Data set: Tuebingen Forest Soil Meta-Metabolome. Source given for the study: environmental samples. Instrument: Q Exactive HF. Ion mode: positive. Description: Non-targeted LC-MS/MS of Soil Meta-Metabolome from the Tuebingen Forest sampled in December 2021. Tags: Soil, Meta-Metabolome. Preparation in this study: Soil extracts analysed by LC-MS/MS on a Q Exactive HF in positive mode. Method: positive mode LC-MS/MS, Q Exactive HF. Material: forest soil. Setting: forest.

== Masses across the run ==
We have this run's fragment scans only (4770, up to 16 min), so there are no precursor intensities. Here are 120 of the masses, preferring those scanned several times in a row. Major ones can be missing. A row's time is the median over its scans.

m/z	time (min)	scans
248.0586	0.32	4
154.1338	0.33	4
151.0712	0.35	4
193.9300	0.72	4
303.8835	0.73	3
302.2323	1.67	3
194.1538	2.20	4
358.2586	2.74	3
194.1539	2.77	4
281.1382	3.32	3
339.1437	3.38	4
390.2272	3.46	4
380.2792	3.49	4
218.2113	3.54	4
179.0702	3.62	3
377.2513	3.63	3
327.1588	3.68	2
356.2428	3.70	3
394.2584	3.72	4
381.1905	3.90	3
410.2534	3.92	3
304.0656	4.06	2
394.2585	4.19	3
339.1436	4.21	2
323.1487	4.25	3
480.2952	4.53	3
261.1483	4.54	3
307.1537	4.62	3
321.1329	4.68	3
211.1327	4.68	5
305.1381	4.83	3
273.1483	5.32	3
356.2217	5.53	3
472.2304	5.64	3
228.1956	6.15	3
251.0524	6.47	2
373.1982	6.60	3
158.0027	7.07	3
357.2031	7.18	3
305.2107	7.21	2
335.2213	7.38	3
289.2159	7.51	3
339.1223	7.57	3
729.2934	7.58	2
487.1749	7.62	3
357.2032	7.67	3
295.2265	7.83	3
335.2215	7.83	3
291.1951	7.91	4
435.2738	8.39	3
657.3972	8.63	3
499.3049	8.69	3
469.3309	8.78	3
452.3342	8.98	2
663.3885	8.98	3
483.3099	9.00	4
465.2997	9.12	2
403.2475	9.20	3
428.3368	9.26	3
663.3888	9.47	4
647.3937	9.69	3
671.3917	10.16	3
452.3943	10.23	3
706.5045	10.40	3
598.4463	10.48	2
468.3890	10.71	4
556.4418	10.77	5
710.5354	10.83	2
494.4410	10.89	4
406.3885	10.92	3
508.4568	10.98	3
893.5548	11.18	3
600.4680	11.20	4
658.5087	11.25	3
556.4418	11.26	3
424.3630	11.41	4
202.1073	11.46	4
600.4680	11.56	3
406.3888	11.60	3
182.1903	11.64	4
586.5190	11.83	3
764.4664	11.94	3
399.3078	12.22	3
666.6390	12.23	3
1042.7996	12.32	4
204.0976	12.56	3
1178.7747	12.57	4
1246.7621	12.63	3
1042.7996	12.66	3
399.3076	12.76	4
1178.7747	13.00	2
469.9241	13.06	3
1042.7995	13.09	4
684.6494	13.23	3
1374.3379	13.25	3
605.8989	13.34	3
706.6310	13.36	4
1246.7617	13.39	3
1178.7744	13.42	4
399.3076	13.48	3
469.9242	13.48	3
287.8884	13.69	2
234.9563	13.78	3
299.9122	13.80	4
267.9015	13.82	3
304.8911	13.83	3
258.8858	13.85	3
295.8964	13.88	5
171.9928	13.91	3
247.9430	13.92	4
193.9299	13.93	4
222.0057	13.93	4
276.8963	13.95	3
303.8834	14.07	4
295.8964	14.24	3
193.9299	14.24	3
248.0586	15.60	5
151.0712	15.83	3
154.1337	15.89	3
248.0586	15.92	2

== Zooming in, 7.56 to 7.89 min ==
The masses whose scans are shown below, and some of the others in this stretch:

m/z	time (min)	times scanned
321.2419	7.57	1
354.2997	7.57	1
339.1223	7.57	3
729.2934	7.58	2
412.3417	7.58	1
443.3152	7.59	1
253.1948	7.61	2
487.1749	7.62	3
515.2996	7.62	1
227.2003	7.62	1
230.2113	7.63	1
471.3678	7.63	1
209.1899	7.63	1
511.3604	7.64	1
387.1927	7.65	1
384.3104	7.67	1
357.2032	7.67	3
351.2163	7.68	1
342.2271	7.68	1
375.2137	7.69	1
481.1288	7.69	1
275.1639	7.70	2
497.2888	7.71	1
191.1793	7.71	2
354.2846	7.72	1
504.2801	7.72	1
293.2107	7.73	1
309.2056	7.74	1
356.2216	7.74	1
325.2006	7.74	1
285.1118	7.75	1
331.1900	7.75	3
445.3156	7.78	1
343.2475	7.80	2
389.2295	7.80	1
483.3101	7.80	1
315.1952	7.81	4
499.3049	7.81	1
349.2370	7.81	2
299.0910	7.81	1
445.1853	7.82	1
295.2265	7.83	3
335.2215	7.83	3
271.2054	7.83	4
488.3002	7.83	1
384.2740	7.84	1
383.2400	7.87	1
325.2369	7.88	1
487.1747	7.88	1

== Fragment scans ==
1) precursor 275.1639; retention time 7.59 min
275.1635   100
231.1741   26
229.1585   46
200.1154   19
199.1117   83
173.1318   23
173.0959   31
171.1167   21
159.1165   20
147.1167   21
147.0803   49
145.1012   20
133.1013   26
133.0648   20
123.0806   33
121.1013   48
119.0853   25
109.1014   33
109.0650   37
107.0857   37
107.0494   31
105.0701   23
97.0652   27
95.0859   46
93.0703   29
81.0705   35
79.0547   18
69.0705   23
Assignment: Ion C17H23O3+, likely [M+H]+ of C17H22O3; structure open. Confidence 0.94.
Peak formulas, by exact mass:
69.0705: C5H9+
79.0547: C6H7+ (loss of C11H16O3)
81.0705: C6H9+ (loss of C11H14O3)
93.0703: C7H9+ (loss of C10H14O3)
95.0859: C7H11+ (loss of C10H12O3)
97.0652: C6H9O+ (loss of C11H14O2)
105.0701: C8H9+ (loss of C9H14O3)
107.0494: C7H7O+ (loss of C10H16O2)
107.0857: C8H11+ (loss of C9H12O3)
109.0650: C7H9O+ (loss of C10H14O2)
109.1014: C8H13+ (loss of C9H10O3)
119.0853: C9H11+ (loss of C8H12O3)
123.0806: C8H11O+ (loss of C9H12O2)
133.0648: C9H9O+ (loss of C8H14O2)
147.0803: C10H11O+ (loss of C7H12O2)
173.0959: C12H13O+ (loss of C5H10O2)
199.1117: C14H15O+ (loss of C3H8O2)
229.1585: C16H21O+ (loss of CH2O2)
231.1741: C16H23O+ (loss of CO2)
275.1635: C17H23O3+ (precursor)
Candidates for C17H22O3 [M+H]+, with the chance of each:
Podocarpic acid, CC1(C(=O)O)CCCC2(C)c3cc(O)ccc3CCC12 23%
13-Hydroxy-8,11,13-podocarpatrien-18-oic acid, CC1(C(=O)O)CCCC2(C)c3ccc(O)cc3CCC12 4%
other 73%

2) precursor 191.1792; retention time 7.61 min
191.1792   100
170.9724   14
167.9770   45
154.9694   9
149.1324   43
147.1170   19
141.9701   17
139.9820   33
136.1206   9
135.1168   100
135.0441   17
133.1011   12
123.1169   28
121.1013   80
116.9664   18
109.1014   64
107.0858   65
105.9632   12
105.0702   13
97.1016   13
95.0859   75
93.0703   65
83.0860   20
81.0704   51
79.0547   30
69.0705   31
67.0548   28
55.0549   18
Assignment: Composition C14H23+; not identified further. Confidence 1.00.
Peak formulas, by exact mass:
55.0549: C4H7+ (loss of C10H16)
67.0548: C5H7+ (loss of C9H16)
69.0705: C5H9+ (loss of C9H14)
79.0547: C6H7+ (loss of C8H16)
81.0704: C6H9+ (loss of C8H14)
83.0860: C6H11+ (loss of C8H12)
93.0703: C7H9+ (loss of C7H14)
95.0859: C7H11+ (loss of C7H12)
97.1016: C7H13+ (loss of C7H10)
105.0702: C8H9+ (loss of C6H14)
107.0858: C8H11+ (loss of C6H12)
109.1014: C8H13+ (loss of C6H10)
123.1169: C9H15+ (loss of C5H8)
149.1324: C11H17+ (loss of C3H6)
191.1792: C14H23+ (precursor)

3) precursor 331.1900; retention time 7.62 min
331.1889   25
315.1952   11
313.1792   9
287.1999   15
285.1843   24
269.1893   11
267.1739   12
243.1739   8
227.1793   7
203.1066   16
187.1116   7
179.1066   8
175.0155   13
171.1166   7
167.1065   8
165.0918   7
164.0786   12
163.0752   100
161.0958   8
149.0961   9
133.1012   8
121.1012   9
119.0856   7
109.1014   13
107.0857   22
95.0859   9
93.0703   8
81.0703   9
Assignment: Composition C20H27O4+; not identified further. Confidence 1.00.
Peak formulas, by exact mass:
81.0703: C6H9+
93.0703: C7H9+
95.0859: C7H11+
107.0857: C8H11+
109.1014: C8H13+
119.0856: C9H11+
161.0958: C11H13O+ (loss of C9H14O3)
163.0752: C10H11O2+ (loss of C10H16O2)
165.0918: C10H13O2+ (loss of C10H14O2)
167.1065: C10H15O2+ (loss of C10H12O2)
179.1066: C11H15O2+ (loss of C9H12O2)
187.1116: C13H15O+ (loss of C7H12O3)
203.1066: C13H15O2+ (loss of C7H12O2)
227.1793: C17H23+ (loss of C3H4O4)
243.1739: C17H23O+ (loss of C3H4O3)
267.1739: C19H23O+ (loss of CH2O2 + H2O)
269.1893: C19H25O+ (loss of CH2O3)
285.1843: C19H25O2+ (loss of CH2O2)
287.1999: C19H27O2+ (loss of CO2)
313.1792: C20H25O3+ (loss of H2O)
331.1889: C20H27O4+ (precursor)

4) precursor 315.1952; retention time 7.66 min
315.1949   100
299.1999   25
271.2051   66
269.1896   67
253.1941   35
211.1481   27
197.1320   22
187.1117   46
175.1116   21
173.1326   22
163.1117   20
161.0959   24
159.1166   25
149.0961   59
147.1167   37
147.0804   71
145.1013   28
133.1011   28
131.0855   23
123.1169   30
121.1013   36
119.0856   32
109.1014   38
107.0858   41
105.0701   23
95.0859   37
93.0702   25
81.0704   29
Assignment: Ion C20H27O3+, likely [M+H]+ of C20H26O3; structure open. Confidence 0.72. Class: Prenol lipids.
Peak formulas, by exact mass:
81.0704: C6H9+
93.0702: C7H9+
95.0859: C7H11+
105.0701: C8H9+
107.0858: C8H11+
109.1014: C8H13+
119.0856: C9H11+ (loss of C11H16O3)
123.1169: C9H15+ (loss of C11H12O3)
147.0804: C10H11O+ (loss of C10H16O2)
161.0959: C11H13O+ (loss of C9H14O2)
163.1117: C11H15O+ (loss of C9H12O2)
175.1116: C12H15O+ (loss of C8H12O2)
187.1117: C13H15O+ (loss of C7H12O2)
197.1320: C15H17+ (loss of C5H10O3)
211.1481: C16H19+ (loss of C4H8O3)
269.1896: C19H25O+ (loss of CH2O2)
271.2051: C19H27O+ (loss of CO2)
315.1949: C20H27O3+ (precursor)

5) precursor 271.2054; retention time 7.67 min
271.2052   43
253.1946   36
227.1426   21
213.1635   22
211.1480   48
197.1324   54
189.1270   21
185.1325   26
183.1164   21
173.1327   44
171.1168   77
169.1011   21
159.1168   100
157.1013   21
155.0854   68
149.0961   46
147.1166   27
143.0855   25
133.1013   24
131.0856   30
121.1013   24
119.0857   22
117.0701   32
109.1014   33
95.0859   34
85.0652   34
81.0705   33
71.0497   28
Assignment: Composition C19H27O+; not identified further. Confidence 1.00.
Peak formulas, by exact mass:
71.0497: C4H7O+
81.0705: C6H9+ (loss of C13H18O)
85.0652: C5H9O+ (loss of C14H18)
95.0859: C7H11+ (loss of C12H16O)
109.1014: C8H13+ (loss of C11H14O)
117.0701: C9H9+ (loss of C10H18O)
119.0857: C9H11+ (loss of C10H16O)
143.0855: C11H11+ (loss of C8H16O)
155.0854: C12H11+ (loss of C7H16O)
157.1013: C12H13+ (loss of C7H14O)
169.1011: C13H13+ (loss of C6H14O)
183.1164: C14H15+ (loss of C5H12O)
185.1325: C14H17+ (loss of C5H10O)
189.1270: C13H17O+ (loss of C6H10)
197.1324: C15H17+ (loss of C4H10O)
211.1480: C16H19+ (loss of C3H8O)
213.1635: C16H21+ (loss of C3H6O)
227.1426: C16H19O+ (loss of C3H8)
253.1946: C19H25+ (loss of H2O)
271.2052: C19H27O+ (precursor)

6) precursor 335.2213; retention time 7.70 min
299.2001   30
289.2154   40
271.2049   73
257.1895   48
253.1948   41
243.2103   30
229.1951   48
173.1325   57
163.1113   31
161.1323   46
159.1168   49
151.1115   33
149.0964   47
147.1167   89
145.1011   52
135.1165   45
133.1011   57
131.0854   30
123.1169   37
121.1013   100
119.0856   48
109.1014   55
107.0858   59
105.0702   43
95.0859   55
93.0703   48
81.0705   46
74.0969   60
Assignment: Ion C20H31O4+, likely [M+H]+ of C20H30O4; structure open. Confidence 0.93.
Peak formulas, by exact mass:
81.0705: C6H9+
93.0703: C7H9+
95.0859: C7H11+
105.0702: C8H9+
107.0858: C8H11+
109.1014: C8H13+
119.0856: C9H11+
123.1169: C9H15+
151.1115: C10H15O+ (loss of C10H16O3)
161.1323: C12H17+ (loss of C8H14O4)
163.1113: C11H15O+ (loss of C9H16O3)
229.1951: C17H25+ (loss of C3H6O4)
243.2103: C18H27+ (loss of C2H4O4)
253.1948: C19H25+
257.1895: C18H25O+ (loss of C2H6O3)
271.2049: C19H27O+ (loss of CH2O2 + H2O)
289.2154: C19H29O2+ (loss of CH2O2)
299.2001: C20H27O2+ (loss of 2 H2O)
Candidates for C20H30O4 [M+H]+, with the chance of each:
C=CC1(C)CC(O)C2(CCC3C(C)(C(=O)O)CCCC3(C)C2=O)C1 13%
CC1(C(=O)O)CCCC2(C)C3CCC4CC3(CCC12)CC4C(=O)O 6%
CC(C)C1=CC23CCC4C(C)(C(=O)O)CCCC4(C)C2CC1OO3 5%
CC1C(=O)C23CCC4C(C)(C(=O)O)CCCC4(C)C2(O)CCC1C3 4%
Agathic acid, C=C1CCC2C(C)(C(=O)O)CCCC2(C)C1CCC(C)=CC(=O)O 3%
other 69%

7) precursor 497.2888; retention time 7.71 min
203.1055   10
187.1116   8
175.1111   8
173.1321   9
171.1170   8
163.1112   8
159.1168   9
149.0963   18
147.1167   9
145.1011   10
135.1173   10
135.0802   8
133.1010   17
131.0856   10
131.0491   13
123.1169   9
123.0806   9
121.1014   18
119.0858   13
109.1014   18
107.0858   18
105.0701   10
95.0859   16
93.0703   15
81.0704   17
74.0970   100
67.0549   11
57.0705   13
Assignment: Small ions: 135.0802 C9H11O+, 123.1169 C9H15+, 123.0806 C8H11O+, 119.0858 C9H11+, 109.1014 C8H13+, 107.0858 C8H11+, 105.0701 C8H9+, 95.0859 C7H11+, 93.0703 C7H9+, 81.0704 C6H9+.

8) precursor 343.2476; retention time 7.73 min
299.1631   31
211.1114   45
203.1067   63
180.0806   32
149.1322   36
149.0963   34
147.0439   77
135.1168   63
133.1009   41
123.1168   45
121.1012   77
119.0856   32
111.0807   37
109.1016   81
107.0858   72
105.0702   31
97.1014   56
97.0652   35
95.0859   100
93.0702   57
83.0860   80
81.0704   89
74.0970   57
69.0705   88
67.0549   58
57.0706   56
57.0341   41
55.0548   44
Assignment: Composition C19H35O5+; not identified further. Confidence 0.98.
Peak formulas, by exact mass:
55.0548: C4H7+
57.0341: C3H5O+
57.0706: C4H9+
67.0549: C5H7+
69.0705: C5H9+
81.0704: C6H9+
83.0860: C6H11+
93.0702: C7H9+
95.0859: C7H11+
97.0652: C6H9O+
97.1014: C7H13+
105.0702: C8H9+
107.0858: C8H11+
109.1016: C8H13+
111.0807: C7H11O+
119.0856: C9H11+
123.1168: C9H15+
147.0439: C9H7O2+
149.1322: C11H17+ (loss of C8H18O5)

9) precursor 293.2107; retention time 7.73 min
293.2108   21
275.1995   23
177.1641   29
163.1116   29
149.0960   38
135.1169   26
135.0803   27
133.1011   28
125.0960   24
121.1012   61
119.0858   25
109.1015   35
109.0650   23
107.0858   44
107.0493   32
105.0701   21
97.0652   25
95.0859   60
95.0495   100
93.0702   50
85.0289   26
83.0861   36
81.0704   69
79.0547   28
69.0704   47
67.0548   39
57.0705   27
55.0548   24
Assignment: Composition C18H29O3+; not identified further. Confidence 1.00. Class: Fatty Acyls.
Peak formulas, by exact mass:
55.0548: C4H7+
57.0705: C4H9+
67.0548: C5H7+
69.0704: C5H9+
79.0547: C6H7+
81.0704: C6H9+
83.0861: C6H11+
85.0289: C4H5O2+
93.0702: C7H9+
95.0495: C6H7O+ (loss of C12H22O2)
95.0859: C7H11+ (loss of C11H18O3)
97.0652: C6H9O+ (loss of C12H20O2)
105.0701: C8H9+ (loss of C10H20O3)
107.0493: C7H7O+ (loss of C11H22O2)
107.0858: C8H11+ (loss of C10H18O3)
109.0650: C7H9O+ (loss of C11H20O2)
109.1015: C8H13+ (loss of C10H16O3)
119.0858: C9H11+ (loss of C9H18O3)
125.0960: C8H13O+ (loss of C10H16O2)
135.0803: C9H11O+ (loss of C9H18O2)
163.1116: C11H15O+ (loss of C7H14O2)
177.1641: C13H21+ (loss of C5H8O3)
293.2108: C18H29O3+ (precursor)

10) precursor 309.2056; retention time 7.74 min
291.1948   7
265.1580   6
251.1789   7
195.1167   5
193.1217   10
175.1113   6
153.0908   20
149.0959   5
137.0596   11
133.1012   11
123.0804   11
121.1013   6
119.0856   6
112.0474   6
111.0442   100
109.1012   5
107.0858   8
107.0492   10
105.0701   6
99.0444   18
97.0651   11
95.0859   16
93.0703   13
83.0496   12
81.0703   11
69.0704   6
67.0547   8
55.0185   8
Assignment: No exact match. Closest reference: FA 18:3;O2 ([M+H-H2O]+ 293.2111), shifted by +15.9949 (+O). Ion formula C18H29O4+. The link is tentative.
Peak formulas, by exact mass:
55.0185: C3H3O+
67.0547: C5H7+
69.0704: C5H9+
81.0703: C6H9+
83.0496: C5H7O+
93.0703: C7H9+
95.0859: C7H11+
97.0651: C6H9O+
99.0444: C5H7O2+
105.0701: C8H9+
107.0492: C7H7O+
107.0858: C8H11+
109.1012: C8H13+
111.0442: C6H7O2+ (loss of C12H22O2)
119.0856: C9H11+ (loss of C9H18O4)
123.0804: C8H11O+ (loss of C10H18O3)
137.0596: C8H9O2+ (loss of C10H20O2)
153.0908: C9H13O2+ (loss of C9H16O2)
175.1113: C12H15O+ (loss of C6H14O3)
193.1217: C12H17O2+ (loss of C6H12O2)
291.1948: C18H27O3+ (loss of H2O)

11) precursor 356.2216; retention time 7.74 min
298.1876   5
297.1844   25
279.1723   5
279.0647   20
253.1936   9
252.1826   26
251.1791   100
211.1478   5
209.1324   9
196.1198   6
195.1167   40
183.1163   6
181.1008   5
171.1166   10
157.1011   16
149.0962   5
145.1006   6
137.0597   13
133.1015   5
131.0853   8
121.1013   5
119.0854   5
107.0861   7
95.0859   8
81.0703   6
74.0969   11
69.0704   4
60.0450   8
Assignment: Composition C22H30NO3+; not identified further. Confidence 0.99.
Peak formulas, by exact mass:
60.0450: C2H6NO+
69.0704: C5H9+
74.0969: C4H12N+
81.0703: C6H9+
95.0859: C7H11+
107.0861: C8H11+
119.0854: C9H11+
137.0597: C8H9O2+
157.1011: C12H13+ (loss of C10H17NO3)
181.1008: C14H13+ (loss of C8H17NO3)
183.1163: C14H15+ (loss of C8H15NO3)
195.1167: C15H15+ (loss of C7H15NO3)
209.1324: C16H17+ (loss of C6H13NO3)
211.1478: C16H19+ (loss of C6H11NO3)
251.1791: C19H23+ (loss of C3H7NO3)
297.1844: C20H25O2+ (loss of C2H5NO)

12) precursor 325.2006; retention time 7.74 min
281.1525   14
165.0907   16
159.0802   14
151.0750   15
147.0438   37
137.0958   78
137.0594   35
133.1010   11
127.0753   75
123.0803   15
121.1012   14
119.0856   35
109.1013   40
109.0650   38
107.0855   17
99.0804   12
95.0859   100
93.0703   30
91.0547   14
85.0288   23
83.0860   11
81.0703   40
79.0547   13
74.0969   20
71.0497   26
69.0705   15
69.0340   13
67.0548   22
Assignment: Composition C18H29O5+; not identified further. Confidence 0.99.
Peak formulas, by exact mass:
67.0548: C5H7+
69.0340: C4H5O+
69.0705: C5H9+
71.0497: C4H7O+
79.0547: C6H7+
81.0703: C6H9+
83.0860: C6H11+
85.0288: C4H5O2+
91.0547: C7H7+
93.0703: C7H9+
95.0859: C7H11+
99.0804: C6H11O+
107.0855: C8H11+
109.0650: C7H9O+
109.1013: C8H13+
119.0856: C9H11+
123.0803: C8H11O+
127.0753: C7H11O2+ (loss of C11H18O3)
137.0594: C8H9O2+ (loss of C10H20O3)
137.0958: C9H13O+ (loss of C9H16O4)
147.0438: C9H7O2+
151.0750: C9H11O2+ (loss of C9H18O3)
159.0802: C11H11O+
165.0907: C10H13O2+ (loss of C8H16O3)

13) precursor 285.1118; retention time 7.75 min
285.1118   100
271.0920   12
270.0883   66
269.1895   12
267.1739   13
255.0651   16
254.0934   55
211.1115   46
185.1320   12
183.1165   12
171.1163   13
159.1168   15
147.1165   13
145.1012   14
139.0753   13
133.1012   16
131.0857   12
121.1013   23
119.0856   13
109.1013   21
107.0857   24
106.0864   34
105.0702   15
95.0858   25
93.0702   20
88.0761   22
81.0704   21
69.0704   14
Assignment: Ion C17H17O4+, likely [M+H]+ of C17H16O4; structure open. Confidence 0.94.
Peak formulas, by exact mass:
69.0704: C5H9+
81.0704: C6H9+
93.0702: C7H9+ (loss of C10H8O4)
95.0858: C7H11+ (loss of C10H6O4)
105.0702: C8H9+ (loss of C9H8O4)
107.0857: C8H11+ (loss of C9H6O4)
119.0856: C9H11+ (loss of C8H6O4)
139.0753: C8H11O2+ (loss of C9H6O2)
183.1165: C14H15+ (loss of C3H2O4)
185.1320: C14H17+ (loss of C3O4)
211.1115: C15H15O+ (loss of C2H2O3)
254.0934: C16H14O3+•
255.0651: C15H11O4+ (loss of C2H6)
270.0883: C16H14O4+•
285.1118: C17H17O4+ (precursor)

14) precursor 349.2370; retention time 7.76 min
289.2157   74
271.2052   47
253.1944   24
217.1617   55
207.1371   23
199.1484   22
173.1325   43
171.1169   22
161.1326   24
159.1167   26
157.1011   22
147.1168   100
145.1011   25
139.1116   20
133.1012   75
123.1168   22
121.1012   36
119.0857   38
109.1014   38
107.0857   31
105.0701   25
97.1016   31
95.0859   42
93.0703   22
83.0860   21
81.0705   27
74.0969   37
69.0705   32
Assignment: Ion C21H33O4+, likely [M+H]+ of C21H32O4; structure open. Confidence 0.84.
Peak formulas, by exact mass:
69.0705: C5H9+
81.0705: C6H9+
83.0860: C6H11+
93.0703: C7H9+
95.0859: C7H11+
97.1016: C7H13+
105.0701: C8H9+
107.0857: C8H11+
109.1014: C8H13+
119.0857: C9H11+
123.1168: C9H15+
139.1116: C9H15O+
157.1011: C12H13+ (loss of C9H20O4)
161.1326: C12H17+ (loss of C9H16O4)
199.1484: C15H19+ (loss of C6H14O4)
207.1371: C13H19O2+ (loss of C8H14O2)
253.1944: C19H25+
271.2052: C19H27O+ (loss of C2H6O3)
289.2157: C19H29O2+ (loss of C2H4O2)

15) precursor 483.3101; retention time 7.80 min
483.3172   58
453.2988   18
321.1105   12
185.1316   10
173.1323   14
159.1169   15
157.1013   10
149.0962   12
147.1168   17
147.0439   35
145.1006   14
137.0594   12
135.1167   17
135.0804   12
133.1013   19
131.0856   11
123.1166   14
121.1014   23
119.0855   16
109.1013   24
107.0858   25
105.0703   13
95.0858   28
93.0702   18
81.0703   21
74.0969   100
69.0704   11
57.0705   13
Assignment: Small ions: 157.1013 C12H13+, 135.0804 C9H11O+, 123.1166 C9H15+, 119.0855 C9H11+, 109.1013 C8H13+, 107.0858 C8H11+, 105.0703 C8H9+, 95.0858 C7H11+, 93.0702 C7H9+, 81.0703 C6H9+, 74.0969 C4H12N+.

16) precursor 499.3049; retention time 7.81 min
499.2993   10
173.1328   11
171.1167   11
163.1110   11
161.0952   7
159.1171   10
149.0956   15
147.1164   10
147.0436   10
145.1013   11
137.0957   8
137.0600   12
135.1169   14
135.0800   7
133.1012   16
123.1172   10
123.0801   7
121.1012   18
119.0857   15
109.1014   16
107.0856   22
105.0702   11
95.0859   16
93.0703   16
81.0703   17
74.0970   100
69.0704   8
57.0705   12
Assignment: Ion formula probably C30H43O6+. Confidence 0.82.
Peak formulas, by exact mass:
57.0705: C4H9+
69.0704: C5H9+
81.0703: C6H9+
93.0703: C7H9+
95.0859: C7H11+
105.0702: C8H9+
107.0856: C8H11+
109.1014: C8H13+
119.0857: C9H11+
123.0801: C8H11O+
123.1172: C9H15+
135.0800: C9H11O+
137.0600: C8H9O2+
137.0957: C9H13O+
147.0436: C9H7O2+
161.0952: C11H13O+
163.1110: C11H15O+

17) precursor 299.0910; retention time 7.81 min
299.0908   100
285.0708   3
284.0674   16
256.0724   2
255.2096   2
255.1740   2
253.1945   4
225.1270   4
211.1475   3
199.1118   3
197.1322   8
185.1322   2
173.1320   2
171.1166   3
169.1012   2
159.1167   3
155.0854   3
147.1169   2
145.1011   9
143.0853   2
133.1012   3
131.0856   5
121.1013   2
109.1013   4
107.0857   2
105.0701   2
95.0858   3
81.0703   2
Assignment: [M+H]+ of C17H14O5; a weak lead is Apigenin dimethyl ether, COc1ccc(-c2cc(=O)c3c(O)cc(OC)cc3o2)cc1 or something close to it.

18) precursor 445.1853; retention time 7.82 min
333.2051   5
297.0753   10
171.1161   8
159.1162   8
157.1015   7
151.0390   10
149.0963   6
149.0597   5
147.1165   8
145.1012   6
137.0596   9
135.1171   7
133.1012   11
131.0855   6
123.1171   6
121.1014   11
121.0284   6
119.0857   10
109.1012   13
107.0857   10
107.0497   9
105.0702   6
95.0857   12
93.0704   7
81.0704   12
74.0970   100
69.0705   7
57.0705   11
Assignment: Small ions: 157.1015 C12H13+, 123.1171 C9H15+, 119.0857 C9H11+, 109.1012 C8H13+, 107.0857 C8H11+, 107.0497 C7H7O+, 105.0702 C8H9+, 95.0857 C7H11+.

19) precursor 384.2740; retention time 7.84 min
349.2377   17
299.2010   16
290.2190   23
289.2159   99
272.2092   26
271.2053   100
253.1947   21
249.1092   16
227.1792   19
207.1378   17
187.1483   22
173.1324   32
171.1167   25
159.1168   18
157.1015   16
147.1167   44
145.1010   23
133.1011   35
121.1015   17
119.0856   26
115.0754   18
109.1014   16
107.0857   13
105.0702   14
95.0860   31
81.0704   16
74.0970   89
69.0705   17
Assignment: Composition C21H38NO5+; not identified further. Confidence 1.00.
Peak formulas, by exact mass:
69.0705: C5H9+
81.0704: C6H9+
95.0860: C7H11+
105.0702: C8H9+
107.0857: C8H11+
109.1014: C8H13+
115.0754: C6H11O2+
119.0856: C9H11+
157.1015: C12H13+
187.1483: C14H19+
207.1378: C13H19O2+ (loss of C8H19NO3)
253.1947: C19H25+
271.2053: C19H27O+
289.2159: C19H29O2+
299.2010: C20H27O2+
349.2377: C21H33O4+ (loss of H2O + NH3)

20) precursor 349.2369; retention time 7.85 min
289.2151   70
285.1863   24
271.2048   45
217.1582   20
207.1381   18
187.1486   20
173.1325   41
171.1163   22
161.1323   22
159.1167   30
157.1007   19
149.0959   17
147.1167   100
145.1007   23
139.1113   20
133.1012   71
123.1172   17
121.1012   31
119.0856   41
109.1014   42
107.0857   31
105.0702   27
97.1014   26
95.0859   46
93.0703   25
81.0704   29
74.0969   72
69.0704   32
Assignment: Composition C21H33O4+; not identified further. Confidence 1.00.
Peak formulas, by exact mass:
69.0704: C5H9+
81.0704: C6H9+
93.0703: C7H9+
95.0859: C7H11+
97.1014: C7H13+
105.0702: C8H9+
107.0857: C8H11+
109.1014: C8H13+
119.0856: C9H11+
123.1172: C9H15+
139.1113: C9H15O+
157.1007: C12H13+ (loss of C9H20O4)
161.1323: C12H17+ (loss of C9H16O4)
187.1486: C14H19+ (loss of C7H14O4)
207.1381: C13H19O2+ (loss of C8H14O2)
217.1582: C15H21O+ (loss of C6H12O3)
271.2048: C19H27O+ (loss of C2H6O3)

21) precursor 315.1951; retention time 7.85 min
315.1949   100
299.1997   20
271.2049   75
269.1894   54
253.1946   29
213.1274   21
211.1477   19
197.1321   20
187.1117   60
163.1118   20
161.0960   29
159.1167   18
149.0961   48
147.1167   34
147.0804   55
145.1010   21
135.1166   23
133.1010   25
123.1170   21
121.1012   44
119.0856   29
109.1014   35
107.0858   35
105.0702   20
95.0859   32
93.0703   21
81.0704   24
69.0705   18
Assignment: Ion C20H27O3+, likely [M+H]+ of C20H26O3; structure open. Confidence 0.71.
Peak formulas, by exact mass:
69.0705: C5H9+
81.0704: C6H9+
93.0703: C7H9+
95.0859: C7H11+
105.0702: C8H9+
107.0858: C8H11+
109.1014: C8H13+
119.0856: C9H11+ (loss of C11H16O3)
123.1170: C9H15+ (loss of C11H12O3)
147.0804: C10H11O+ (loss of C10H16O2)
161.0960: C11H13O+ (loss of C9H14O2)
163.1118: C11H15O+ (loss of C9H12O2)
187.1117: C13H15O+ (loss of C7H12O2)
197.1321: C15H17+ (loss of C5H10O3)
211.1477: C16H19+ (loss of C4H8O3)
213.1274: C15H17O+ (loss of C5H10O2)
253.1946: C19H25+ (loss of CH2O3)
269.1894: C19H25O+ (loss of CH2O2)
271.2049: C19H27O+ (loss of CO2)
315.1949: C20H27O3+ (precursor)

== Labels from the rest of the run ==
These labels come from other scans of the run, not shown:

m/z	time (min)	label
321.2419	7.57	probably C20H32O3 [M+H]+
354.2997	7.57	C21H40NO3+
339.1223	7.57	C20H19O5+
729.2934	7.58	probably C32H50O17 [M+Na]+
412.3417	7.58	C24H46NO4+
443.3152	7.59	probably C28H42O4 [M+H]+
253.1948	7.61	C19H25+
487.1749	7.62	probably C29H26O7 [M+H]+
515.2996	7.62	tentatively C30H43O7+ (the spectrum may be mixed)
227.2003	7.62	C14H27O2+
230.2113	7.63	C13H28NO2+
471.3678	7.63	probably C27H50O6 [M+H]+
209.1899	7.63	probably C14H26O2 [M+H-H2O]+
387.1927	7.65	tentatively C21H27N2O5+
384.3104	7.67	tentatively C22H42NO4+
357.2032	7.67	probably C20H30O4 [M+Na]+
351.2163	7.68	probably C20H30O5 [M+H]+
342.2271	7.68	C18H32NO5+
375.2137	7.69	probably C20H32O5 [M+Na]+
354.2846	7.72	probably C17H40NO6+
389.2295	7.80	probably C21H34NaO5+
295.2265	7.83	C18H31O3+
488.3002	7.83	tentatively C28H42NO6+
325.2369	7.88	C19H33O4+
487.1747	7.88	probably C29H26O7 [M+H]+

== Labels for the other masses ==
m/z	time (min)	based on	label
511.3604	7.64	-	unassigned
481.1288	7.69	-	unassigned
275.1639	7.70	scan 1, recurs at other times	probably C17H22O3 [M+H]+ (perhaps background, or a peak's tail)
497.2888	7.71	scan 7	unassigned
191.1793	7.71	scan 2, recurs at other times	C14H23+ (perhaps background, or a peak's tail)
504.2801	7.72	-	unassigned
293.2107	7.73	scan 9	C18H29O3+
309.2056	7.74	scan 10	C18H29O4+
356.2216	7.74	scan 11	C22H30NO3+
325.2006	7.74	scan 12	C18H29O5+
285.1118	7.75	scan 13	probably C17H16O4 [M+H]+
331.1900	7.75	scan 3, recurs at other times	C20H27O4+ (perhaps background, or a peak's tail)
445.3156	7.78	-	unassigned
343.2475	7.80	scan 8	C19H35O5+
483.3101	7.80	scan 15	unassigned
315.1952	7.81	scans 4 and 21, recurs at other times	probably C20H26O3 [M+H]+ (perhaps background, or a peak's tail)
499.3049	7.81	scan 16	tentatively C30H43O6+
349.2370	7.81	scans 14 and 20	probably C21H32O4 [M+H]+
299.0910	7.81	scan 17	tentatively Apigenin dimethyl ether or an isomer, C17H14O5 [M+H]+
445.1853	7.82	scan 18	unassigned
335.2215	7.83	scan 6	probably C20H30O4 [M+H]+
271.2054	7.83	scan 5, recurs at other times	C19H27O+ (perhaps background, or a peak's tail)
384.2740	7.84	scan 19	C21H38NO5+
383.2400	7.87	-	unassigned